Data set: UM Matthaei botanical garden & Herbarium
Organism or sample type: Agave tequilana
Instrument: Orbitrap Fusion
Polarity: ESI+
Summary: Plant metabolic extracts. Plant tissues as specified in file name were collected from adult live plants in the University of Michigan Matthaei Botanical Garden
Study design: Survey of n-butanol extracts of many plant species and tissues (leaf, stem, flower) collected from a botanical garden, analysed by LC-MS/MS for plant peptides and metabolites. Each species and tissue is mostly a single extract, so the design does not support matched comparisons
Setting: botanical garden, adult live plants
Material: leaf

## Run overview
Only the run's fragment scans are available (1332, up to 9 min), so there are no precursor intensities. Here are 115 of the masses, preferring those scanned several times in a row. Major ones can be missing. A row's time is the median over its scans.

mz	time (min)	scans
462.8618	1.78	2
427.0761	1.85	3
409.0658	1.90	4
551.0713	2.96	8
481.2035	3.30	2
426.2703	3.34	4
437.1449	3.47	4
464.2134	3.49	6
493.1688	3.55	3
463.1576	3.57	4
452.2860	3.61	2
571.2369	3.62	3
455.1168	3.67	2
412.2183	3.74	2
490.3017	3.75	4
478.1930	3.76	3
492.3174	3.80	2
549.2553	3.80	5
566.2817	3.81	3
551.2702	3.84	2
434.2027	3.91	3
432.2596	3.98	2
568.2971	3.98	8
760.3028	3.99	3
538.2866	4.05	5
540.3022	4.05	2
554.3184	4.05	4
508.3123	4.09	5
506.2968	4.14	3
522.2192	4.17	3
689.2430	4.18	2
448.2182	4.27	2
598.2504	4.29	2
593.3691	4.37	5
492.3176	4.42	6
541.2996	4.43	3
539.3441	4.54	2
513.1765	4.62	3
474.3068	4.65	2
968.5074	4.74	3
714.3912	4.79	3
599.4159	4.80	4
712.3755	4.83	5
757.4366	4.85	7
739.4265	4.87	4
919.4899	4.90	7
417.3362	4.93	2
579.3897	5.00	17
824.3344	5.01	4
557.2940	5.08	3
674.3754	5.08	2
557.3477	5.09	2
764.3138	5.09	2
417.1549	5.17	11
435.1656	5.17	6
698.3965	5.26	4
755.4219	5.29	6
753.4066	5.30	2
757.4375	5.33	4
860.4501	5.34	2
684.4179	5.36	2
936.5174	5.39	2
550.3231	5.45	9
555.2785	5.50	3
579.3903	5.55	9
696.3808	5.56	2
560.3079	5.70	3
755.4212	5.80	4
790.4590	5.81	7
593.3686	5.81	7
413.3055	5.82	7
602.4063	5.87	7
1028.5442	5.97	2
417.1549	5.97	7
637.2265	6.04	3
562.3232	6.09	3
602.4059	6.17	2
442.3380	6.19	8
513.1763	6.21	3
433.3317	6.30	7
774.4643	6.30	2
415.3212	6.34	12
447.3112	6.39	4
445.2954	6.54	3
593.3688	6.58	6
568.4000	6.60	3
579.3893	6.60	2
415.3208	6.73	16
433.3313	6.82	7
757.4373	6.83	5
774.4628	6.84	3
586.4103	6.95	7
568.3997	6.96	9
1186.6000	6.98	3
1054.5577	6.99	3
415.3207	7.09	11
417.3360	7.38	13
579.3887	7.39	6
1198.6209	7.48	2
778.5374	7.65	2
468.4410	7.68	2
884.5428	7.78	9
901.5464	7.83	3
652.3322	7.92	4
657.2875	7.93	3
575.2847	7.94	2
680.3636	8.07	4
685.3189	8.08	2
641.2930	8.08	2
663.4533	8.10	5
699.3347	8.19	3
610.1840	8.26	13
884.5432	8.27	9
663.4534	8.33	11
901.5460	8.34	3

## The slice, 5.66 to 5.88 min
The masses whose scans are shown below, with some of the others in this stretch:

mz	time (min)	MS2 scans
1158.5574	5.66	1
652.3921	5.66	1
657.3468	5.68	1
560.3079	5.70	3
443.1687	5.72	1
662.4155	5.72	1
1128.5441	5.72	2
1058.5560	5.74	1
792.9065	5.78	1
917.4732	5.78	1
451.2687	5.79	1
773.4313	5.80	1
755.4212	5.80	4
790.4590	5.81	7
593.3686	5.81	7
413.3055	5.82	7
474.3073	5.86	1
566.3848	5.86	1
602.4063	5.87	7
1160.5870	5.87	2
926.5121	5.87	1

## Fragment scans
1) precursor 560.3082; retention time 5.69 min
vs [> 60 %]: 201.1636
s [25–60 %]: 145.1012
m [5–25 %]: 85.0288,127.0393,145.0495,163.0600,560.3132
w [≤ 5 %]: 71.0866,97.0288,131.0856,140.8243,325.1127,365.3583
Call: C27H46NO11+; most likely C27H42O11 as [M+NH4]+. No structure assigned.
Peak assignments:
- 560.3132 C27H46NO11+ precursor
- 325.1127 C12H21O10+
- 201.1636 C15H21+
- 163.0600 C6H11O5+
- 145.1012 C11H13+
- 145.0495 C6H9O4+
- 127.0393 C6H7O3+
- 97.0288 C5H5O2+
- 85.0288 C4H5O2+

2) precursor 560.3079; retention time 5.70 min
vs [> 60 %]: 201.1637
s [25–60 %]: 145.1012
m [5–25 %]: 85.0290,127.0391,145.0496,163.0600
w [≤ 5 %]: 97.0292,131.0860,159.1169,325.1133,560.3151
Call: C27H46NO11+; most likely C27H42O11 as [M+NH4]+. No structure assigned.
Peak assignments:
- 325.1133 C12H21O10+
- 201.1637 C15H21+
- 163.0600 C6H11O5+
- 145.1012 C11H13+
- 145.0496 C6H9O4+
- 127.0391 C6H7O3+
- 85.0290 C4H5O2+

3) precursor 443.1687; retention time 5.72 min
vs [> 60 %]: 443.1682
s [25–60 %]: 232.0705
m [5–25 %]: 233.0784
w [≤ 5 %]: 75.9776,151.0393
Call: C22H28NaO8+; most likely C22H28O8 as [M+Na]+. No structure assigned.
Peak assignments:
- 443.1682 C22H28NaO8+ precursor
- 233.0784 C11H14NaO4+
- 232.0705 C11H13NaO4+•
- 151.0393 C8H7O3+

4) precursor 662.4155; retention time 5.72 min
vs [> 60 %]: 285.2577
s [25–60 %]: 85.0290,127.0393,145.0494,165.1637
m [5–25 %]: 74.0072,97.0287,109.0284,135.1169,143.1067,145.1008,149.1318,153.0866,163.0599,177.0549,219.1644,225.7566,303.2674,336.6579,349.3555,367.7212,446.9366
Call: Low-mass fragments fit 165.1637 C12H21+, 163.0599 C6H11O5+, 145.1008 C11H13+, 145.0494 C6H9O4+, 143.1067 C8H15O2+, 135.1169 C10H15+, 127.0393 C6H7O3+, 109.0284 C6H5O2+, 97.0287 C5H5O2+. Possible markers: 163.0599 (hexose oxonium).

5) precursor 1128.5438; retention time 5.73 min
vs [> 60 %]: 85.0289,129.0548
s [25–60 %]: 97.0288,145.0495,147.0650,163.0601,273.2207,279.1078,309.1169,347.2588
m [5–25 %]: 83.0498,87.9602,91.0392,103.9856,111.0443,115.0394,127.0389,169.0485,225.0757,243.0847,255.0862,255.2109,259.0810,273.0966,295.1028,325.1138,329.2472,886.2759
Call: Tentative composition C51H86NO26+.
Peak assignments:
- 347.2588 C22H35O3+
- 329.2472 C22H33O2+
- 325.1138 C12H21O10+
- 295.1028 C11H19O9+
- 279.1078 C11H19O8+
- 273.2207 C19H29O+
- 273.0966 C12H17O7+
- 259.0810 C11H15O7+
- 255.2109 C19H27+
- 255.0862 C12H15O6+
- 225.0757 C11H13O5+
- 163.0601 C6H11O5+
- 147.0650 C6H11O4+
- 145.0495 C6H9O4+
- 129.0548 C6H9O3+
- 127.0389 C6H7O3+
- 115.0394 C5H7O3+
- 111.0443 C6H7O2+
- 97.0288 C5H5O2+
- 91.0392 C3H7O3+
- 85.0289 C4H5O2+
- 83.0498 C5H7O+

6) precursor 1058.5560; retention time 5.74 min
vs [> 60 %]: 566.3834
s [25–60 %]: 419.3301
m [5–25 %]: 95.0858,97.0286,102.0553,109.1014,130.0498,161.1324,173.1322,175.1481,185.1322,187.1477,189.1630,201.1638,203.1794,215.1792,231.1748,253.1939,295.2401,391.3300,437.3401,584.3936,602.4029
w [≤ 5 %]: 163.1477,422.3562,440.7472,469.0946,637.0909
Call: Tentative composition C52H84NO21+. Another ion of the same compound would help confirm this. Some main peaks are unassigned, so the spectrum may be mixed.

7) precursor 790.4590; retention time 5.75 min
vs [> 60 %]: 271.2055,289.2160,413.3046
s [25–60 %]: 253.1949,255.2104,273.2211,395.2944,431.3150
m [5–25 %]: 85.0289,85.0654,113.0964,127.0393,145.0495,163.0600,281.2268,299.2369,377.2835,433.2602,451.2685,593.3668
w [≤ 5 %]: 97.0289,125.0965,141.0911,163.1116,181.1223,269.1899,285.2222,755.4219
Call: C39H68NO15+; most likely C39H64O15 as [M+NH4]+. No structure assigned. Likely class: Steroids and steroid derivatives.
Peak assignments:
- 593.3668 C33H53O9+
- 451.2685 C25H39O7+
- 431.3150 C27H43O4+
- 413.3046 C27H41O3+
- 395.2944 C27H39O2+
- 377.2835 C27H37O+
- 299.2369 C21H31O+
- 289.2160 C19H29O2+
- 281.2268 C21H29+
- 273.2211 C19H29O+
- 271.2055 C19H27O+
- 269.1899 C19H25O+
- 255.2104 C19H27+
- 253.1949 C19H25+
- 163.0600 C6H11O5+
- 145.0495 C6H9O4+
- 127.0393 C6H7O3+
- 125.0965 C8H13O+
- 113.0964 C7H13O+
- 85.0654 C5H9O+
- 85.0289 C4H5O2+

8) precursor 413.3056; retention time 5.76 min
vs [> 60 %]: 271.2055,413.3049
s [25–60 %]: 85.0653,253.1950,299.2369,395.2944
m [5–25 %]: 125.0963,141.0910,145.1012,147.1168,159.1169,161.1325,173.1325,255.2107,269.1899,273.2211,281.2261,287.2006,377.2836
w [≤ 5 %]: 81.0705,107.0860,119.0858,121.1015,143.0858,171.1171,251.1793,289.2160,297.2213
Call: Composition C27H41O3+; not identified further.
Peak assignments:
- 413.3049 C27H41O3+ precursor
- 395.2944 C27H39O2+ loss of H2O
- 377.2836 C27H37O+ loss of 2 H2O
- 299.2369 C21H31O+
- 297.2213 C21H29O+
- 289.2160 C19H29O2+
- 287.2006 C19H27O2+
- 281.2261 C21H29+
- 273.2211 C19H29O+
- 271.2055 C19H27O+
- 269.1899 C19H25O+
- 255.2107 C19H27+
- 253.1950 C19H25+
- 173.1325 C13H17+
- 161.1325 C12H17+
- 159.1169 C12H15+
- 147.1168 C11H15+
- 145.1012 C11H13+
- 141.0910 C8H13O2+
- 125.0963 C8H13O+
- 121.1015 C9H13+
- 107.0860 C8H11+
- 85.0653 C5H9O+
- 81.0705 C6H9+

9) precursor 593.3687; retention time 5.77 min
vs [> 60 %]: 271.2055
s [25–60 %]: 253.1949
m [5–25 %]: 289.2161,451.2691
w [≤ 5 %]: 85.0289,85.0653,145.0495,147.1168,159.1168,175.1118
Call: C33H53O9+; most likely C33H52O9 as [M+H]+. No structure assigned. Likely class: Steroids and steroid derivatives.
Peak assignments:
- 451.2691 C25H39O7+
- 289.2161 C19H29O2+
- 271.2055 C19H27O+
- 253.1949 C19H25+
- 85.0653 C5H9O+
- 85.0289 C4H5O2+

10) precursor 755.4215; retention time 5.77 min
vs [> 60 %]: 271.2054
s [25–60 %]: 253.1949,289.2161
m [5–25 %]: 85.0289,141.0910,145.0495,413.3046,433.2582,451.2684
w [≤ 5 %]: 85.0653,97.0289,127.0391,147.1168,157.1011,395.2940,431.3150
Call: Elutes with scan 7, and together they fit one molecule, C39H64O15, as [M+NH4]+ there and [M+H-H2O]+ here. So this ion is probably C39H63O14+.
Peak assignments:
- 451.2684 C25H39O7+
- 433.2582 C25H37O6+
- 413.3046 C27H41O3+
- 395.2940 C27H39O2+
- 289.2161 C19H29O2+
- 271.2054 C19H27O+
- 253.1949 C19H25+
- 145.0495 C6H9O4+
- 141.0910 C8H13O2+
- 127.0391 C6H7O3+
- 85.0653 C5H9O+
- 85.0289 C4H5O2+

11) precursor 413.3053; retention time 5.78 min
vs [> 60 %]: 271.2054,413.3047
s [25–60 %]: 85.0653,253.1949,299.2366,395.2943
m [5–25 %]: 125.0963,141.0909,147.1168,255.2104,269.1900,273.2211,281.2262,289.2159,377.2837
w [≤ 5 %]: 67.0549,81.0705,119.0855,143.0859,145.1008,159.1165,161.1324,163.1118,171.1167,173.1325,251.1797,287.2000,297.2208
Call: Composition C27H41O3+; not identified further. Likely class: Steroids and steroid derivatives.
Peak assignments:
- 413.3047 C27H41O3+ precursor
- 395.2943 C27H39O2+ loss of H2O
- 377.2837 C27H37O+ loss of 2 H2O
- 299.2366 C21H31O+
- 289.2159 C19H29O2+
- 287.2000 C19H27O2+
- 281.2262 C21H29+
- 273.2211 C19H29O+
- 271.2054 C19H27O+
- 269.1900 C19H25O+
- 255.2104 C19H27+
- 253.1949 C19H25+
- 173.1325 C13H17+
- 161.1324 C12H17+
- 159.1165 C12H15+
- 147.1168 C11H15+
- 141.0909 C8H13O2+
- 125.0963 C8H13O+
- 85.0653 C5H9O+
- 81.0705 C6H9+

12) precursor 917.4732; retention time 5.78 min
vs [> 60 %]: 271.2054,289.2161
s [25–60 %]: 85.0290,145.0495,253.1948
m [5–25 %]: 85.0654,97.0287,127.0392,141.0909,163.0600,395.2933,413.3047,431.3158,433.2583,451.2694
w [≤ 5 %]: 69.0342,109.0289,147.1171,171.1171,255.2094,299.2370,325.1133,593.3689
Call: Composition C45H73O19+; not identified further.
Peak assignments:
- 593.3689 C33H53O9+
- 451.2694 C25H39O7+
- 433.2583 C25H37O6+
- 431.3158 C27H43O4+
- 413.3047 C27H41O3+
- 395.2933 C27H39O2+
- 289.2161 C19H29O2+
- 271.2054 C19H27O+
- 253.1948 C19H25+
- 163.0600 C6H11O5+
- 145.0495 C6H9O4+
- 141.0909 C8H13O2+
- 127.0392 C6H7O3+
- 97.0287 C5H5O2+
- 85.0654 C5H9O+
- 85.0290 C4H5O2+

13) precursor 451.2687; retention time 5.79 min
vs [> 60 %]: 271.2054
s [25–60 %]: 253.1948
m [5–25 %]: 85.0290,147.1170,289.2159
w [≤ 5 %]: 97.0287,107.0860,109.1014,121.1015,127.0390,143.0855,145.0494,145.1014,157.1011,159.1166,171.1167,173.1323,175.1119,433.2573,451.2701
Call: Tentative composition C25H39O7+.
Peak assignments:
- 451.2701 C25H39O7+ precursor
- 289.2159 C19H29O2+
- 271.2054 C19H27O+
- 253.1948 C19H25+
- 159.1166 C12H15+
- 147.1170 C11H15+
- 145.0494 C6H9O4+
- 127.0390 C6H7O3+
- 85.0290 C4H5O2+

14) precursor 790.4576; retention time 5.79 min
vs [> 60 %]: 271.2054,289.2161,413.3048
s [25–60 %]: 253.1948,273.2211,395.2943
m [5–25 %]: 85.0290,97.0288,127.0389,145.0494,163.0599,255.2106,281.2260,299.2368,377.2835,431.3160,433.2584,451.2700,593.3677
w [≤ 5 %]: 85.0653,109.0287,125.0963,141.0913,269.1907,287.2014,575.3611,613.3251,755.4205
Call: C39H68NO15+; most likely C39H64O15 as [M+NH4]+. No structure assigned. Likely class: Steroids and steroid derivatives.
Peak assignments:
- 755.4205 C39H63O14+ loss of H2O + NH3
- 593.3677 C33H53O9+
- 451.2700 C25H39O7+
- 433.2584 C25H37O6+
- 431.3160 C27H43O4+
- 413.3048 C27H41O3+
- 395.2943 C27H39O2+
- 377.2835 C27H37O+
- 299.2368 C21H31O+
- 289.2161 C19H29O2+
- 281.2260 C21H29+
- 273.2211 C19H29O+
- 271.2054 C19H27O+
- 255.2106 C19H27+
- 253.1948 C19H25+
- 163.0599 C6H11O5+
- 145.0494 C6H9O4+
- 127.0389 C6H7O3+
- 97.0288 C5H5O2+
- 85.0653 C5H9O+
- 85.0290 C4H5O2+

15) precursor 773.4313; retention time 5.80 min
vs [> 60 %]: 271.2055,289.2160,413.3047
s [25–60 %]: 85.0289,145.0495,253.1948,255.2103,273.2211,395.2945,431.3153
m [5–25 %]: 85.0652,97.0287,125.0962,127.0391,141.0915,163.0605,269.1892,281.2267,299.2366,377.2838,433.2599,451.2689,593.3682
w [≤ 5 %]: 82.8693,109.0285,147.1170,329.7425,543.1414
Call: Appears at about the same time as scan 7, and together they fit one molecule, C39H64O15, as [M+NH4]+ there and [M+H]+ here. That would make the ion C39H65O15+.
Peak assignments:
- 593.3682 C33H53O9+
- 451.2689 C25H39O7+
- 431.3153 C27H43O4+
- 413.3047 C27H41O3+
- 395.2945 C27H39O2+
- 377.2838 C27H37O+
- 299.2366 C21H31O+
- 289.2160 C19H29O2+
- 281.2267 C21H29+
- 273.2211 C19H29O+
- 271.2055 C19H27O+
- 269.1892 C19H25O+
- 255.2103 C19H27+
- 253.1948 C19H25+
- 163.0605 C6H11O5+
- 147.1170 C11H15+
- 145.0495 C6H9O4+
- 141.0915 C8H13O2+
- 127.0391 C6H7O3+
- 125.0962 C8H13O+
- 97.0287 C5H5O2+
- 85.0652 C5H9O+
- 85.0289 C4H5O2+

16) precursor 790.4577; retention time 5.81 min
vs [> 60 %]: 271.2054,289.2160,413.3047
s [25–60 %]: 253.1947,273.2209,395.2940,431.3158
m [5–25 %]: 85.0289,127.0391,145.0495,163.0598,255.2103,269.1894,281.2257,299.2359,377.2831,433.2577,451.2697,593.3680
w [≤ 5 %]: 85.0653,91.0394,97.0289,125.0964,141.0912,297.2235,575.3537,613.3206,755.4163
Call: C39H68NO15+; most likely C39H64O15 as [M+NH4]+. No structure assigned. Likely class: Steroids and steroid derivatives.
Peak assignments:
- 613.3206 C31H49O12+
- 593.3680 C33H53O9+
- 451.2697 C25H39O7+
- 433.2577 C25H37O6+
- 431.3158 C27H43O4+
- 413.3047 C27H41O3+
- 395.2940 C27H39O2+
- 377.2831 C27H37O+
- 289.2160 C19H29O2+
- 281.2257 C21H29+
- 273.2209 C19H29O+
- 271.2054 C19H27O+
- 269.1894 C19H25O+
- 255.2103 C19H27+
- 253.1947 C19H25+
- 163.0598 C6H11O5+
- 145.0495 C6H9O4+
- 127.0391 C6H7O3+
- 125.0964 C8H13O+
- 97.0289 C5H5O2+
- 85.0653 C5H9O+
- 85.0289 C4H5O2+

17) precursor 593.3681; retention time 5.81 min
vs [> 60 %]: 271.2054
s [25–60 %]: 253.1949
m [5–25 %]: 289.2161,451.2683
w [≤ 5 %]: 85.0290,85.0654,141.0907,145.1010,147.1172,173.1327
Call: C33H53O9+; most likely C33H52O9 as [M+H]+. No structure assigned. Likely class: Steroids and steroid derivatives.
Peak assignments:
- 451.2683 C25H39O7+
- 289.2161 C19H29O2+
- 271.2054 C19H27O+
- 253.1949 C19H25+
- 85.0290 C4H5O2+

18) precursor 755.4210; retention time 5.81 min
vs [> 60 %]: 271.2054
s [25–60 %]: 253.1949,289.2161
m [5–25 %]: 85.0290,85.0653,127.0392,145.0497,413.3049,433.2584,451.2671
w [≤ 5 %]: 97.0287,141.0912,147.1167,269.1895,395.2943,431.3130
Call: Comes out with scan 7, and together they fit one molecule, C39H64O15, as [M+NH4]+ there and [M+H-H2O]+ here. That would make the ion C39H63O14+.
Peak assignments:
- 433.2584 C25H37O6+
- 413.3049 C27H41O3+
- 395.2943 C27H39O2+
- 289.2161 C19H29O2+
- 271.2054 C19H27O+
- 253.1949 C19H25+
- 147.1167 C11H15+
- 145.0497 C6H9O4+
- 141.0912 C8H13O2+
- 127.0392 C6H7O3+
- 85.0653 C5H9O+
- 85.0290 C4H5O2+

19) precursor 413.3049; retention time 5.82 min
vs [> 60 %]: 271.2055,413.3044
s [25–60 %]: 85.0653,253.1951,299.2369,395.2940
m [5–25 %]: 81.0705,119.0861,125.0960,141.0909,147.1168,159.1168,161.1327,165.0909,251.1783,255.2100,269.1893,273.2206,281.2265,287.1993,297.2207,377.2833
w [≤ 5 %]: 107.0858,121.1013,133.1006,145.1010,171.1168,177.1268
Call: Composition C27H41O3+; not identified further. Likely class: Steroids and steroid derivatives.
Peak assignments:
- 413.3044 C27H41O3+ precursor
- 395.2940 C27H39O2+ loss of H2O
- 377.2833 C27H37O+ loss of 2 H2O
- 299.2369 C21H31O+
- 297.2207 C21H29O+
- 281.2265 C21H29+
- 273.2206 C19H29O+
- 271.2055 C19H27O+
- 269.1893 C19H25O+
- 255.2100 C19H27+
- 253.1951 C19H25+
- 171.1168 C13H15+
- 165.0909 C10H13O2+
- 161.1327 C12H17+
- 159.1168 C12H15+
- 147.1168 C11H15+
- 145.1010 C11H13+
- 141.0909 C8H13O2+
- 133.1006 C10H13+
- 125.0960 C8H13O+
- 121.1013 C9H13+
- 119.0861 C9H11+
- 107.0858 C8H11+
- 85.0653 C5H9O+
- 81.0705 C6H9+

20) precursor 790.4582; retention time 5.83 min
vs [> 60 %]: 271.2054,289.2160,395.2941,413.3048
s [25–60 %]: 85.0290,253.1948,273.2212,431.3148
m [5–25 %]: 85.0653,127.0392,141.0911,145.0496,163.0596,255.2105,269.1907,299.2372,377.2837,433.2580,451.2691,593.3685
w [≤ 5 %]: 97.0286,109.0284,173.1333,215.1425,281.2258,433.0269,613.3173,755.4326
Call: C39H68NO15+; most likely C39H64O15 as [M+NH4]+. No structure assigned. Likely class: Steroids and steroid derivatives.
Peak assignments:
- 593.3685 C33H53O9+
- 451.2691 C25H39O7+
- 433.2580 C25H37O6+
- 431.3148 C27H43O4+
- 413.3048 C27H41O3+
- 395.2941 C27H39O2+
- 377.2837 C27H37O+
- 299.2372 C21H31O+
- 289.2160 C19H29O2+
- 281.2258 C21H29+
- 273.2212 C19H29O+
- 271.2054 C19H27O+
- 269.1907 C19H25O+
- 255.2105 C19H27+
- 253.1948 C19H25+
- 163.0596 C6H11O5+
- 145.0496 C6H9O4+
- 141.0911 C8H13O2+
- 127.0392 C6H7O3+
- 97.0286 C5H5O2+
- 85.0653 C5H9O+
- 85.0290 C4H5O2+

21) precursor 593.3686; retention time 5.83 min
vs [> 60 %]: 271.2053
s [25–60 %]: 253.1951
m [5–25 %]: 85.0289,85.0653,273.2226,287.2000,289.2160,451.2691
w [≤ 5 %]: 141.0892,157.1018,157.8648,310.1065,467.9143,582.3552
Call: C33H53O9+; most likely C33H52O9 as [M+H]+. No structure assigned. Likely class: Steroids and steroid derivatives.
Peak assignments:
- 451.2691 C25H39O7+
- 289.2160 C19H29O2+
- 287.2000 C19H27O2+
- 271.2053 C19H27O+
- 253.1951 C19H25+
- 85.0653 C5H9O+
- 85.0289 C4H5O2+

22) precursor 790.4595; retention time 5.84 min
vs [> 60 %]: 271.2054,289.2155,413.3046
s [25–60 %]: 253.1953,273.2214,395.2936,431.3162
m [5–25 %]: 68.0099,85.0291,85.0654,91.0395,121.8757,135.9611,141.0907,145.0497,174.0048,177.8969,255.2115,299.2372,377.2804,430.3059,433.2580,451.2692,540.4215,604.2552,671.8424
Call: C39H68NO15+; most likely C39H64O15 as [M+NH4]+. No structure assigned. Likely class: Steroids and steroid derivatives.
Peak assignments:
- 451.2692 C25H39O7+
- 433.2580 C25H37O6+
- 431.3162 C27H43O4+
- 413.3046 C27H41O3+
- 395.2936 C27H39O2+
- 299.2372 C21H31O+
- 289.2155 C19H29O2+
- 273.2214 C19H29O+
- 271.2054 C19H27O+
- 255.2115 C19H27+
- 253.1953 C19H25+
- 145.0497 C6H9O4+
- 141.0907 C8H13O2+
- 91.0395 C3H7O3+
- 85.0654 C5H9O+
- 85.0291 C4H5O2+

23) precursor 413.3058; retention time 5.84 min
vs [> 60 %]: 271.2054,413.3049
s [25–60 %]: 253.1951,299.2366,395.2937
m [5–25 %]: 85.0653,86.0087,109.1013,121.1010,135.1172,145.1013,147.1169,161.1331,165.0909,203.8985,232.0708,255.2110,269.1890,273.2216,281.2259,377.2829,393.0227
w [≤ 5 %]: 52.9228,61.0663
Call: Composition C27H41O3+; not identified further.
Peak assignments:
- 413.3049 C27H41O3+ precursor
- 395.2937 C27H39O2+ loss of H2O
- 377.2829 C27H37O+ loss of 2 H2O
- 299.2366 C21H31O+
- 281.2259 C21H29+
- 273.2216 C19H29O+
- 271.2054 C19H27O+
- 269.1890 C19H25O+
- 255.2110 C19H27+
- 253.1951 C19H25+
- 165.0909 C10H13O2+
- 161.1331 C12H17+
- 147.1169 C11H15+
- 145.1013 C11H13+
- 135.1172 C10H15+
- 121.1010 C9H13+
- 109.1013 C8H13+
- 85.0653 C5H9O+

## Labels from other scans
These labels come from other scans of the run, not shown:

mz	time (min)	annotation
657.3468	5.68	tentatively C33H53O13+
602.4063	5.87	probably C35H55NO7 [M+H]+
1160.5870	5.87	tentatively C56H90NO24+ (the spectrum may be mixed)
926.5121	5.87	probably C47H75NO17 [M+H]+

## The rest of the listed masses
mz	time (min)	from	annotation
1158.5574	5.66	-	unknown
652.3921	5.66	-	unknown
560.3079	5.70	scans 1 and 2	probably C27H42O11 [M+NH4]+
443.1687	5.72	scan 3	probably C22H28O8 [M+Na]+
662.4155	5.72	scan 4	unknown
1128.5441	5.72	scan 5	tentatively C51H86NO26+
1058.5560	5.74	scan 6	tentatively C52H84NO21+ (the spectrum may be mixed)
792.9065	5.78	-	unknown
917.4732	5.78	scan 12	C45H73O19+
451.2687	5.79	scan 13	tentatively C25H39O7+
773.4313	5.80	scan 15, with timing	probably [M+H]+ of the molecule that gives 790.4590 (C39H64O15)
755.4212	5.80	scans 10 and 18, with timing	probably [M+H-H2O]+ of the molecule that gives 790.4590 (C39H64O15)
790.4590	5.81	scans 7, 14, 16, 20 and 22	probably C39H64O15 [M+NH4]+
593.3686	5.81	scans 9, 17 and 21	probably C33H52O9 [M+H]+
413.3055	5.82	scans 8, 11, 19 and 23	C27H41O3+
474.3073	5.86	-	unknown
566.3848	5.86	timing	probably [M+H-2H2O]+ of the molecule that gives 602.4063 (C35H55NO7)

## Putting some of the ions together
- At 5.81 min, 3 masses probably come from one molecule, C39H64O15: 790.4590 [M+NH4]+, 773.4313 [M+H]+ and 755.4212 [M+H-H2O]+.
- At 5.87 min, 2 masses probably come from one molecule, C35H55NO7: 602.4063 [M+H]+ and 566.3848 [M+H-2H2O]+.